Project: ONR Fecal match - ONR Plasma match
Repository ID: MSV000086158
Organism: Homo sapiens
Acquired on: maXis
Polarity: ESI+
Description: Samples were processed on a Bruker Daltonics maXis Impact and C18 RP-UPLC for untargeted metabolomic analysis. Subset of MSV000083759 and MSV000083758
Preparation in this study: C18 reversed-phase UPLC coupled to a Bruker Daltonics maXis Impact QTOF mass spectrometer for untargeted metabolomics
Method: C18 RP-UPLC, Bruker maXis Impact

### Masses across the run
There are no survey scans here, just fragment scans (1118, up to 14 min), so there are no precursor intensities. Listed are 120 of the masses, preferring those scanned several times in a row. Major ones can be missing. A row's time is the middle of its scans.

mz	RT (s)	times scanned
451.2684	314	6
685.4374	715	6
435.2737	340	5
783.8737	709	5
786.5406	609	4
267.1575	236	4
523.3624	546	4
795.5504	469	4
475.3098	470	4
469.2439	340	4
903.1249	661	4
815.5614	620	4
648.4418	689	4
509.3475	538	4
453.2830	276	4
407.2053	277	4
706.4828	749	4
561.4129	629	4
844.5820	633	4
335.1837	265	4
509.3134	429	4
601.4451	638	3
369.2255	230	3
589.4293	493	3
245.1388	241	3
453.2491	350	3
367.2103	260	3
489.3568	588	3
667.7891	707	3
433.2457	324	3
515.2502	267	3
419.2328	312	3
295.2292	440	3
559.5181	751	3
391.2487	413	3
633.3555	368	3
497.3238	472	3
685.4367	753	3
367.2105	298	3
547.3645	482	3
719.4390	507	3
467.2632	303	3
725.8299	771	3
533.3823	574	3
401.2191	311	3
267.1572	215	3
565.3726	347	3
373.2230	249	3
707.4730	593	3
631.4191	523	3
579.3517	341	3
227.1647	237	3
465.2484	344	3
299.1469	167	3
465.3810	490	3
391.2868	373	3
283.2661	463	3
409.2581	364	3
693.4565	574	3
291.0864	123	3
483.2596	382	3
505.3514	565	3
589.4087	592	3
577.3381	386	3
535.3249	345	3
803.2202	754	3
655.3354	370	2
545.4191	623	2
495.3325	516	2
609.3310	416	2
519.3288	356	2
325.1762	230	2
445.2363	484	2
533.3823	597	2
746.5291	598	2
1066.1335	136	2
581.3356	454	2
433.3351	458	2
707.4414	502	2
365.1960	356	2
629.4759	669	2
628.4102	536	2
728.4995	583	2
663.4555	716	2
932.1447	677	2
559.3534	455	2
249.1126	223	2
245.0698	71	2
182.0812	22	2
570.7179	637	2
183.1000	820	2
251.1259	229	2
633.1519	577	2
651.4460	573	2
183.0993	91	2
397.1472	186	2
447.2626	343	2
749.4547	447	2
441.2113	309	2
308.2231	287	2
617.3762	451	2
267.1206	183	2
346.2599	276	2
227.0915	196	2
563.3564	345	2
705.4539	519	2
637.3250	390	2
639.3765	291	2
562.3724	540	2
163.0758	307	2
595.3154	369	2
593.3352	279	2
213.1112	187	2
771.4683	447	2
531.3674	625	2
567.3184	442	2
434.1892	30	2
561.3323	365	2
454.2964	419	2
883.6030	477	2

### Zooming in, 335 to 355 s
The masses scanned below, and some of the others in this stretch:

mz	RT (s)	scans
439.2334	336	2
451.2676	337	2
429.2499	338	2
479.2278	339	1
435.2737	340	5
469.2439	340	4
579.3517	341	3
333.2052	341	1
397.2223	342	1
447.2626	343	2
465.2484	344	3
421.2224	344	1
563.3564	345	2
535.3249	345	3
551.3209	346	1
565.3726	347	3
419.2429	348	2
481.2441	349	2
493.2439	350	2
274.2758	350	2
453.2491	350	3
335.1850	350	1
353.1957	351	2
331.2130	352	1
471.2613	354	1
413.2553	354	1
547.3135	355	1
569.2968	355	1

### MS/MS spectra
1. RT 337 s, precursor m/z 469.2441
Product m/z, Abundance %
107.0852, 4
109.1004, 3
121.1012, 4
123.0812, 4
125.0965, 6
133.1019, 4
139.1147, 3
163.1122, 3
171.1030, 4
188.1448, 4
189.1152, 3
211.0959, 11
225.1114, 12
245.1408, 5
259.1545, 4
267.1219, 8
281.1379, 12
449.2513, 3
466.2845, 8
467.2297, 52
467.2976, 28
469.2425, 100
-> The ion is C22H38NaO9+.

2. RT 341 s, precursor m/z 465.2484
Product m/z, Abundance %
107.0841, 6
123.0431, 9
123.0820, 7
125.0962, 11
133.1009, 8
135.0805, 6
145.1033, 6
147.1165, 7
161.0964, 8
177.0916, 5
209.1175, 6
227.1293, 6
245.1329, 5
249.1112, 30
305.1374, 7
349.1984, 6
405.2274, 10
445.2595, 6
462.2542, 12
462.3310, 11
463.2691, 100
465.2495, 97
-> Neutral losses: C2H4O2 to 405.2274. Small ions: 123.0820 C8H11O+. No formula scored well. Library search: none.

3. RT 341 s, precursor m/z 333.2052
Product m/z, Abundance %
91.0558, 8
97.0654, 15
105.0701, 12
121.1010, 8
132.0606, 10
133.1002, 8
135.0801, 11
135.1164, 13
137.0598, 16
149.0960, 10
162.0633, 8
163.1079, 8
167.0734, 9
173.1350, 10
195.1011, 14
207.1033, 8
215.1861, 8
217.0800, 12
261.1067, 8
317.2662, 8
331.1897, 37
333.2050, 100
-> Ion formula probably C20H29O4+. This scan alone may not settle the call.

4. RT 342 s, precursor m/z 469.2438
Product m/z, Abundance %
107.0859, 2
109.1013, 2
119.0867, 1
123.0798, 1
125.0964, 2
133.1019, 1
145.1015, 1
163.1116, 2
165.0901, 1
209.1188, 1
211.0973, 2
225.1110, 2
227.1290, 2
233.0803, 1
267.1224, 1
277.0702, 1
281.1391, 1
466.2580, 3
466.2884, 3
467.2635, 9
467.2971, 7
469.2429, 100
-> The ion is C22H38NaO9+. This scan alone may not settle the call.
Peak formulas, by exact mass:
  469.2429: precursor
  227.1290: C12H19O4+
  225.1110: C10H18NaO4+
  211.0973: C11H15O4+
  209.1188: C12H17O3+
  165.0901: C8H14NaO2+
  145.1015: C11H13+
  133.1019: C10H13+
  119.0867: C9H11+
  109.1013: C8H13+
  107.0859: C8H11+

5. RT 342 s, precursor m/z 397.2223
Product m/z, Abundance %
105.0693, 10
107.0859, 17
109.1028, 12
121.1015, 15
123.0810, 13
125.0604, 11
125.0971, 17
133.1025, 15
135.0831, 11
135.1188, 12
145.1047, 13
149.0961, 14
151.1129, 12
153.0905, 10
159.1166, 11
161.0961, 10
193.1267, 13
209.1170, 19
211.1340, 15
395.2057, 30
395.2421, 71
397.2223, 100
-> Small ions: 135.1188 C10H15+, 133.1025 C10H13+, 121.1015 C9H13+, 109.1028 C8H13+, 107.0859 C8H11+. No formula scored well. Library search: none.

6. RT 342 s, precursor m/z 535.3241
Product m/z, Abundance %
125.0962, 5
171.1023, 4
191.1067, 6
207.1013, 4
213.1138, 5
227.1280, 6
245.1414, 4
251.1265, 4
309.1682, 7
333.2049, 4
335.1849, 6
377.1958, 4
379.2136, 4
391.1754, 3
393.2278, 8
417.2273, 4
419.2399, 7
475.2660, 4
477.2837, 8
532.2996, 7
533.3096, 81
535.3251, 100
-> Tentative formulas, best first: C25H47N2O10+, score 0.27; C28H48NaO8+, score 0.22. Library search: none.

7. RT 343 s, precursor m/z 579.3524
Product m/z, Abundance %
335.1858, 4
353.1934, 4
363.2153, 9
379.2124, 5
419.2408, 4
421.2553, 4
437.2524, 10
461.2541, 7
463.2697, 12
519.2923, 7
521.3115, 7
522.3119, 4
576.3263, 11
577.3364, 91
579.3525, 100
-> Tentative formulas, best first: C27H51N2O11+, score 0.22. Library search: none.

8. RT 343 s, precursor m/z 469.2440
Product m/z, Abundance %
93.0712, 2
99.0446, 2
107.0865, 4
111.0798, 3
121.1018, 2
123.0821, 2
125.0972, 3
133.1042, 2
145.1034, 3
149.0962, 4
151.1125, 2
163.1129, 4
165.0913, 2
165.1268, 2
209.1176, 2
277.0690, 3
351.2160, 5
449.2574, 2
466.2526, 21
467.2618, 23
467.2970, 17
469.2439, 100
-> The ion is C22H38NaO9+. This scan alone may not settle the call.

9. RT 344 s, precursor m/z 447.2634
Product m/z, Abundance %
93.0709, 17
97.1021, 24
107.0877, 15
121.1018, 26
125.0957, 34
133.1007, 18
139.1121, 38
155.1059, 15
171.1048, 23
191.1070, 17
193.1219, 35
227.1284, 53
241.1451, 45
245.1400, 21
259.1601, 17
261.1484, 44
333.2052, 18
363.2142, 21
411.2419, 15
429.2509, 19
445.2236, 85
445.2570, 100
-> Ion formula probably C22H39O9+.
Peak formulas, by exact mass:
  429.2509: C22H37O8+
  411.2419: C22H35O7+
  333.2052: C20H29O4+
  245.1400: C12H21O5+
  241.1451: C13H21O4+
  227.1284: C12H19O4+
  193.1219: C12H17O2+
  191.1070: C12H15O2+
  139.1121: C9H15O+
  133.1007: C10H13+
  121.1018: C9H13+
  97.1021: C7H13+
  93.0709: C7H9+

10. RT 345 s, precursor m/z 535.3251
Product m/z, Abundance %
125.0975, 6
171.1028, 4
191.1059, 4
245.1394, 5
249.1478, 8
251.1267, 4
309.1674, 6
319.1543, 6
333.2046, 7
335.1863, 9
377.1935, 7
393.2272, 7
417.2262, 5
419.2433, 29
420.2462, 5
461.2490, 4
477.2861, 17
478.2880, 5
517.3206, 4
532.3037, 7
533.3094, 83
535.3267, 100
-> Tentative formulas, best first: C25H47N2O10+, score 0.14. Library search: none.

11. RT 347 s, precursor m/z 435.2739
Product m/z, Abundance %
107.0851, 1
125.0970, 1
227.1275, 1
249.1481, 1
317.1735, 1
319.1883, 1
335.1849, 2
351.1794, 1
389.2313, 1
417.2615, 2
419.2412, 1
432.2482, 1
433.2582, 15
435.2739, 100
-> Neutral losses: H2O to 417.2615. Tentative formulas, best first: C23H40NaO6+, score 0.65; C20H39N2O8+, score 0.26. The first would be C23H40O6 as [M+Na]+. Under C23H40NaO6+: fragment formulas: 419.2412 C22H36NaO6+, 417.2615 C23H38NaO5+, 389.2313 C21H34NaO5+, 351.1794 C17H28NaO6+, 335.1849 C17H28NaO5+, 319.1883 C17H28NaO4+, 317.1735 C17H26NaO4+. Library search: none.

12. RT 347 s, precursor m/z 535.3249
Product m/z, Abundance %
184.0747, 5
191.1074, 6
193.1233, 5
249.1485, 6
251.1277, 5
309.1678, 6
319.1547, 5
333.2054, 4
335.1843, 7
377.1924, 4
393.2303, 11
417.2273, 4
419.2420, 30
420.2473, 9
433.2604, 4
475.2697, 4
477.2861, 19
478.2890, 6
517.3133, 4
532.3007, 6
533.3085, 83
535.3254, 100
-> Tentative formulas, best first: C25H47N2O10+, score 0.46; C28H48NaO8+, score 0.27. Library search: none.

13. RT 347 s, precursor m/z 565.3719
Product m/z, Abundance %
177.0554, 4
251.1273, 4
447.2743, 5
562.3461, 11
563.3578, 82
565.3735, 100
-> Tentative formulas, best first: C27H53N2O10+, score 0.30. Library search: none.

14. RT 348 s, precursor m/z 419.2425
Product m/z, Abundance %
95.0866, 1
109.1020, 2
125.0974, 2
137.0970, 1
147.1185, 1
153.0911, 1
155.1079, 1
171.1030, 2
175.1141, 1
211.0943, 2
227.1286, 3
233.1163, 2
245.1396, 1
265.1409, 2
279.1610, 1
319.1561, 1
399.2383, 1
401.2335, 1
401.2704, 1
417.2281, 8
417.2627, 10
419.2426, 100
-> Small ions: 147.1185 C11H15+, 109.1020 C8H13+, 95.0866 C7H11+. No formula scored well. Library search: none.

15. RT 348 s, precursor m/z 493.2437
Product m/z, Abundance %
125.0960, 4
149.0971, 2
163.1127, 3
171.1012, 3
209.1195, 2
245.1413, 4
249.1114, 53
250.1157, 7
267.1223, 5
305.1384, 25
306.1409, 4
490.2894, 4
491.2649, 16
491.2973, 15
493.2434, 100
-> Ion formula probably C24H38NaO9+. Another ion of the same compound would help confirm this.
Peak formulas, by exact mass:
  493.2434: precursor
  245.1413: C12H21O5+
  209.1195: C12H17O3+
  163.1127: C11H15O+
  149.0971: C10H13O+

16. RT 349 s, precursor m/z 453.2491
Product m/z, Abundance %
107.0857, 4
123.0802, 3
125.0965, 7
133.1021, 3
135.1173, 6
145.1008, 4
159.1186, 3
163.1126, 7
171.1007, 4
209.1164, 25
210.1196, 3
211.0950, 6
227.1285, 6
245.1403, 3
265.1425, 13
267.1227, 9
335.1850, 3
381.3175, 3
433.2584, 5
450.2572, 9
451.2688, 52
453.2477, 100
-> Ion formula probably C24H37O8+. Another ion of the same compound would help confirm this.
Peak formulas, by exact mass:
  453.2477: precursor
  335.1850: C19H27O5+
  267.1227: C14H19O5+
  265.1425: C15H21O4+
  245.1403: C12H21O5+
  227.1285: C12H19O4+
  209.1164: C12H17O3+
  163.1126: C11H15O+
  159.1186: C12H15+
  145.1008: C11H13+
  135.1173: C10H15+
  133.1021: C10H13+
  123.0802: C8H11O+
  107.0857: C8H11+

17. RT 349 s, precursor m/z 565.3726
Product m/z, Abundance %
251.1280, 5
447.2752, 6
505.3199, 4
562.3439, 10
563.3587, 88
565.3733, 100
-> Tentative formulas, best first: C31H53N2O5S+, score 0.13. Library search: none.

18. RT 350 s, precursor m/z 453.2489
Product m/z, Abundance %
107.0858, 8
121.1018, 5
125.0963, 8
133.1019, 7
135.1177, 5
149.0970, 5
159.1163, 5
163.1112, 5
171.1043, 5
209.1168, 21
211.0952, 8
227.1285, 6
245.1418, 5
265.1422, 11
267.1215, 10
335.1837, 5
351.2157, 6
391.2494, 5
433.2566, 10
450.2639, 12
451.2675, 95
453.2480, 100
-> Ion formula probably C24H37O8+. Another ion of the same compound would help confirm this.

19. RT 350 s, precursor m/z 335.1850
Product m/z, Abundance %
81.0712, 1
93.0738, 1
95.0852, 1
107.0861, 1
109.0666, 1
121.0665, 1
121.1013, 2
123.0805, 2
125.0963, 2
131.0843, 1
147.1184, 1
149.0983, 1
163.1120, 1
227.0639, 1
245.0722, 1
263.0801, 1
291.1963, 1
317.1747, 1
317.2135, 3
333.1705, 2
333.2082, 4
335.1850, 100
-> Ion formula probably C19H27O5+. This spectrum alone may not be enough to confirm it.

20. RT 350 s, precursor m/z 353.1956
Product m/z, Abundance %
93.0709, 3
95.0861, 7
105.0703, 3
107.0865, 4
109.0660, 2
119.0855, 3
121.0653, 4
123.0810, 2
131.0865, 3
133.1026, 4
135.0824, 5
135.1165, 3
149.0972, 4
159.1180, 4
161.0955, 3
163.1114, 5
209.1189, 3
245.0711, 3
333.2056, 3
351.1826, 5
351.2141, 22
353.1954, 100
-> Small ions: 159.1180 C12H15+, 133.1026 C10H13+, 131.0865 C10H11+, 107.0865 C8H11+, 105.0703 C8H9+, 95.0861 C7H11+, 93.0709 C7H9+. No formula scored well. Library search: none.

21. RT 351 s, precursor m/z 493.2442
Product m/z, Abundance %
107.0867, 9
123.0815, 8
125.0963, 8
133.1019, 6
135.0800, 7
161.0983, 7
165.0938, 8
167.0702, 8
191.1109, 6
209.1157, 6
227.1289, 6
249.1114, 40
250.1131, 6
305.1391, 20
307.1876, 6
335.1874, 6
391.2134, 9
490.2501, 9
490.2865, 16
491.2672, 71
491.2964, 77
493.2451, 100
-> The ion is C24H38NaO9+. Another ion of the same compound would help confirm this.

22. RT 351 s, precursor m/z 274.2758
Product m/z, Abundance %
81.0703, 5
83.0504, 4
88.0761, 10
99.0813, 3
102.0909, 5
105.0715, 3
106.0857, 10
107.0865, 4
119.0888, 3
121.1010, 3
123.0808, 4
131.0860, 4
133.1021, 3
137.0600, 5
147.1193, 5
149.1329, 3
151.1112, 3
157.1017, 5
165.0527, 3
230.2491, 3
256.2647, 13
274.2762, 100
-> Ion formula probably C16H36NO2+.

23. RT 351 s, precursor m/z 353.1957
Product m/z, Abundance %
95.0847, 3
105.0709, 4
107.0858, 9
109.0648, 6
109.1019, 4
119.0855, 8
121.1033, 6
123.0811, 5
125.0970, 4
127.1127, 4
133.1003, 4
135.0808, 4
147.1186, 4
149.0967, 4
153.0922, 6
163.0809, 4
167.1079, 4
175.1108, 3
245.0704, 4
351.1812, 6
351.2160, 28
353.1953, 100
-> Small ions: 147.1186 C11H15+, 109.1019 C8H13+, 105.0709 C8H9+. No formula scored well. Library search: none.

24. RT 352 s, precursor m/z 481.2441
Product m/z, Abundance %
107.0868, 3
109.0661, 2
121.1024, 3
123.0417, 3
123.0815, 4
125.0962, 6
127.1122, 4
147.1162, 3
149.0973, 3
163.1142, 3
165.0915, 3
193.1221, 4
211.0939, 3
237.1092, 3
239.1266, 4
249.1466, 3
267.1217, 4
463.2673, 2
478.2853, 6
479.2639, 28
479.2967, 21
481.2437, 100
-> Ion formula probably C25H37O9+. Another ion of the same compound would help confirm this.

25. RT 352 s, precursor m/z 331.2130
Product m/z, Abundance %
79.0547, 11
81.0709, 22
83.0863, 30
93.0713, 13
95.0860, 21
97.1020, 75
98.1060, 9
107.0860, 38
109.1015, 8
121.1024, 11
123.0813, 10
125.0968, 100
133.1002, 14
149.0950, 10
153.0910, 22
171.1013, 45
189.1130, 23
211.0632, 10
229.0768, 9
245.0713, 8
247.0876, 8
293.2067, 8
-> Ion formula probably C13H27N6O4+. This spectrum alone may not be enough to confirm it.
Peak formulas, by exact mass:
  171.1013: C9H15O3+
  153.0910: C9H13O2+
  123.0813: C8H11O+
  121.1024: C9H13+
  109.1015: C8H13+
  107.0860: C8H11+
  97.1020: C7H13+
  95.0860: C7H11+
  93.0713: C7H9+
  83.0863: C6H11+
  81.0709: C6H9+
  79.0547: C6H7+

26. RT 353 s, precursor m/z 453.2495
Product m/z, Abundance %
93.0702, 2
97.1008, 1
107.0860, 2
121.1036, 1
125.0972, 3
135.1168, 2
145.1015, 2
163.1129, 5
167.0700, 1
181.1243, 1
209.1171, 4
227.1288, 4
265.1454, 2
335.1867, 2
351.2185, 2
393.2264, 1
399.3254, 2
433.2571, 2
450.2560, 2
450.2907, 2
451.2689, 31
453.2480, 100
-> Ion formula probably C24H37O8+. Another ion of the same compound would help confirm this.

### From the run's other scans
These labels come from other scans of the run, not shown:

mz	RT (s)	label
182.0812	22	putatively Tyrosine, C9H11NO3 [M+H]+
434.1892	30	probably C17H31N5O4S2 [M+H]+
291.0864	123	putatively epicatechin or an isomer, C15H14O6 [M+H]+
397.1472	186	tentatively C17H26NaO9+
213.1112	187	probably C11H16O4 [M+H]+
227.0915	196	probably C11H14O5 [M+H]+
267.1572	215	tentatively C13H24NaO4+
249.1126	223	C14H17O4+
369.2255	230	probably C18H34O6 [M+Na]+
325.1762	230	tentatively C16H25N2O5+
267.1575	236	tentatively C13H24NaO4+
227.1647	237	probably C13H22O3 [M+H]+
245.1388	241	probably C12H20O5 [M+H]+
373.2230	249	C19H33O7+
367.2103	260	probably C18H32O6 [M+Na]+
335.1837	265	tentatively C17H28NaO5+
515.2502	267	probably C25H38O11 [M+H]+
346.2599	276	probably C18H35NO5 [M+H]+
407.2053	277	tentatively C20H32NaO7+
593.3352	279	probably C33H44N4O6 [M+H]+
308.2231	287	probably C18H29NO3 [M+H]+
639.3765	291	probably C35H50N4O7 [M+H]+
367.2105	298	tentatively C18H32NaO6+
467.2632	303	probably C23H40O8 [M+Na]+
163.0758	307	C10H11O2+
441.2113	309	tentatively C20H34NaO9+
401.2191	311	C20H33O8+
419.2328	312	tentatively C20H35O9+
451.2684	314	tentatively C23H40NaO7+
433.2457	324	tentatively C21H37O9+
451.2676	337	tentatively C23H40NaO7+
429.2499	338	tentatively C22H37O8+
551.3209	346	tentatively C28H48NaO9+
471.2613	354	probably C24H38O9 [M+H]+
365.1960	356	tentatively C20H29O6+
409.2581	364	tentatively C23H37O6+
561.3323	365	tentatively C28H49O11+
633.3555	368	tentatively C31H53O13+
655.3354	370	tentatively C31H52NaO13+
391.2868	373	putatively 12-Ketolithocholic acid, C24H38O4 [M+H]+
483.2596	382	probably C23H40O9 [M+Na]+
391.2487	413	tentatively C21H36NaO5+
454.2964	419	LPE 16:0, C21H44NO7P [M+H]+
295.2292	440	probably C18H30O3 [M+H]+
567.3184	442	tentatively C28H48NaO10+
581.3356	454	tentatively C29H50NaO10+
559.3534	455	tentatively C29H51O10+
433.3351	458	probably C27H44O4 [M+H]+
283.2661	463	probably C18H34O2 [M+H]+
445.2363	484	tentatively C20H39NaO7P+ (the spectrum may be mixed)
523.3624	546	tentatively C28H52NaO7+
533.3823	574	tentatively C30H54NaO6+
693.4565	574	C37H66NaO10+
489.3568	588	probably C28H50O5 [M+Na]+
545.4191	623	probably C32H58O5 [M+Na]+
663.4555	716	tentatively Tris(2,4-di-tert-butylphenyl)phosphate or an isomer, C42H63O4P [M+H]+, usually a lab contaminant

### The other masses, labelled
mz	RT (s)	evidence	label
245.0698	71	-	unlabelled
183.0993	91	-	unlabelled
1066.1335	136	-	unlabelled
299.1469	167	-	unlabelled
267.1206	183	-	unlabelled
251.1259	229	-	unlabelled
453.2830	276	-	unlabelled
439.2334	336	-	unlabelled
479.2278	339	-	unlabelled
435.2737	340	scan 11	unlabelled
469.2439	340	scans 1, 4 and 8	probably C22H38NaO9+
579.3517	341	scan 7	unlabelled
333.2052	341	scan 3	tentatively C20H29O4+
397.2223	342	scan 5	unlabelled
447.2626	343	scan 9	tentatively C22H39O9+
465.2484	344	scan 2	unlabelled
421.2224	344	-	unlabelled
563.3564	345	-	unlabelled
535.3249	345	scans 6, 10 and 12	unlabelled
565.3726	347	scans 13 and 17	unlabelled
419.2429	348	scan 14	unlabelled
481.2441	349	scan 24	tentatively C25H37O9+
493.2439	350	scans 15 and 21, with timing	probably [M+Na]+ of the molecule that gives 471.2613 (C24H38O9)
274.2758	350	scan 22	tentatively C16H36NO2+
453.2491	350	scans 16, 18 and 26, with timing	probably [M+H-H2O]+ of the molecule that gives 471.2613 (C24H38O9)
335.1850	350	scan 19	tentatively C19H27O5+
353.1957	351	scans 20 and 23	unlabelled
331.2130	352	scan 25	tentatively C13H27N6O4+
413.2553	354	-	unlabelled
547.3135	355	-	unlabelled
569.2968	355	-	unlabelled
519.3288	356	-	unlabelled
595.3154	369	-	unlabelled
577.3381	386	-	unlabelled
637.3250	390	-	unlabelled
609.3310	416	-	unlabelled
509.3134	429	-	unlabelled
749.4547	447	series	probably an ethoxylated polymer, one of a series 44.026 Da apart in neutral mass
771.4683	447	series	probably an ethoxylated polymer, one of a series 44.026 Da apart in neutral mass
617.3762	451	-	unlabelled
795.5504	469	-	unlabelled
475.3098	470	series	probably an ethoxylated polymer, one of a series 44.026 Da apart in neutral mass
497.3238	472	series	probably an ethoxylated polymer, one of a series 44.026 Da apart in neutral mass
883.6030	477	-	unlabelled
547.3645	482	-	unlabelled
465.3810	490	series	probably an ethoxylated polymer, one of a series 44.026 Da apart in neutral mass
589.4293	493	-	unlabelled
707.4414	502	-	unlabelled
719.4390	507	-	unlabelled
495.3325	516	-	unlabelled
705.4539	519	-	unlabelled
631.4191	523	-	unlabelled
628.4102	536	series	probably an ethoxylated polymer, one of a series 44.026 Da apart in neutral mass
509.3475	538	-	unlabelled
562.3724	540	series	probably an ethoxylated polymer, one of a series 44.026 Da apart in neutral mass
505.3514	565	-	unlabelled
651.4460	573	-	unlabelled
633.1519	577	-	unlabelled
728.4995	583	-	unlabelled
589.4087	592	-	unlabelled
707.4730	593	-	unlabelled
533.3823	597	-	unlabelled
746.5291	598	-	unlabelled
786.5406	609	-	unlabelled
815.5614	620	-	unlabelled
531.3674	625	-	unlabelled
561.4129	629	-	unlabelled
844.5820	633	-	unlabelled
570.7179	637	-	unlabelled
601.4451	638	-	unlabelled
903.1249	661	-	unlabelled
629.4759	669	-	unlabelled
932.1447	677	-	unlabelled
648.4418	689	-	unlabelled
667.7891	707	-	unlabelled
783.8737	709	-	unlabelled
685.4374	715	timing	probably [M+Na]+ of the molecule that gives 663.4555 (tentatively Tris(2,4-di-tert-butylphenyl)phosphate or an isomer), usually a lab contaminant
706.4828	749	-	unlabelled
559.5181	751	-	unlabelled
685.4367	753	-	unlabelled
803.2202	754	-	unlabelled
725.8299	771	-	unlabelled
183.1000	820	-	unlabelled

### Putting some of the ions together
- At 354 s, 3 masses probably come from one molecule, C24H38O9: 471.2613 [M+H]+, 493.2439 [M+Na]+ and 453.2491 [M+H-H2O]+.
- At 716 s, 2 masses probably come from one molecule, tentatively Tris(2,4-di-tert-butylphenyl)phosphate or an isomer (C42H63O4P), usually a lab contaminant: 663.4555 [M+H]+ and 685.4374 [M+Na]+.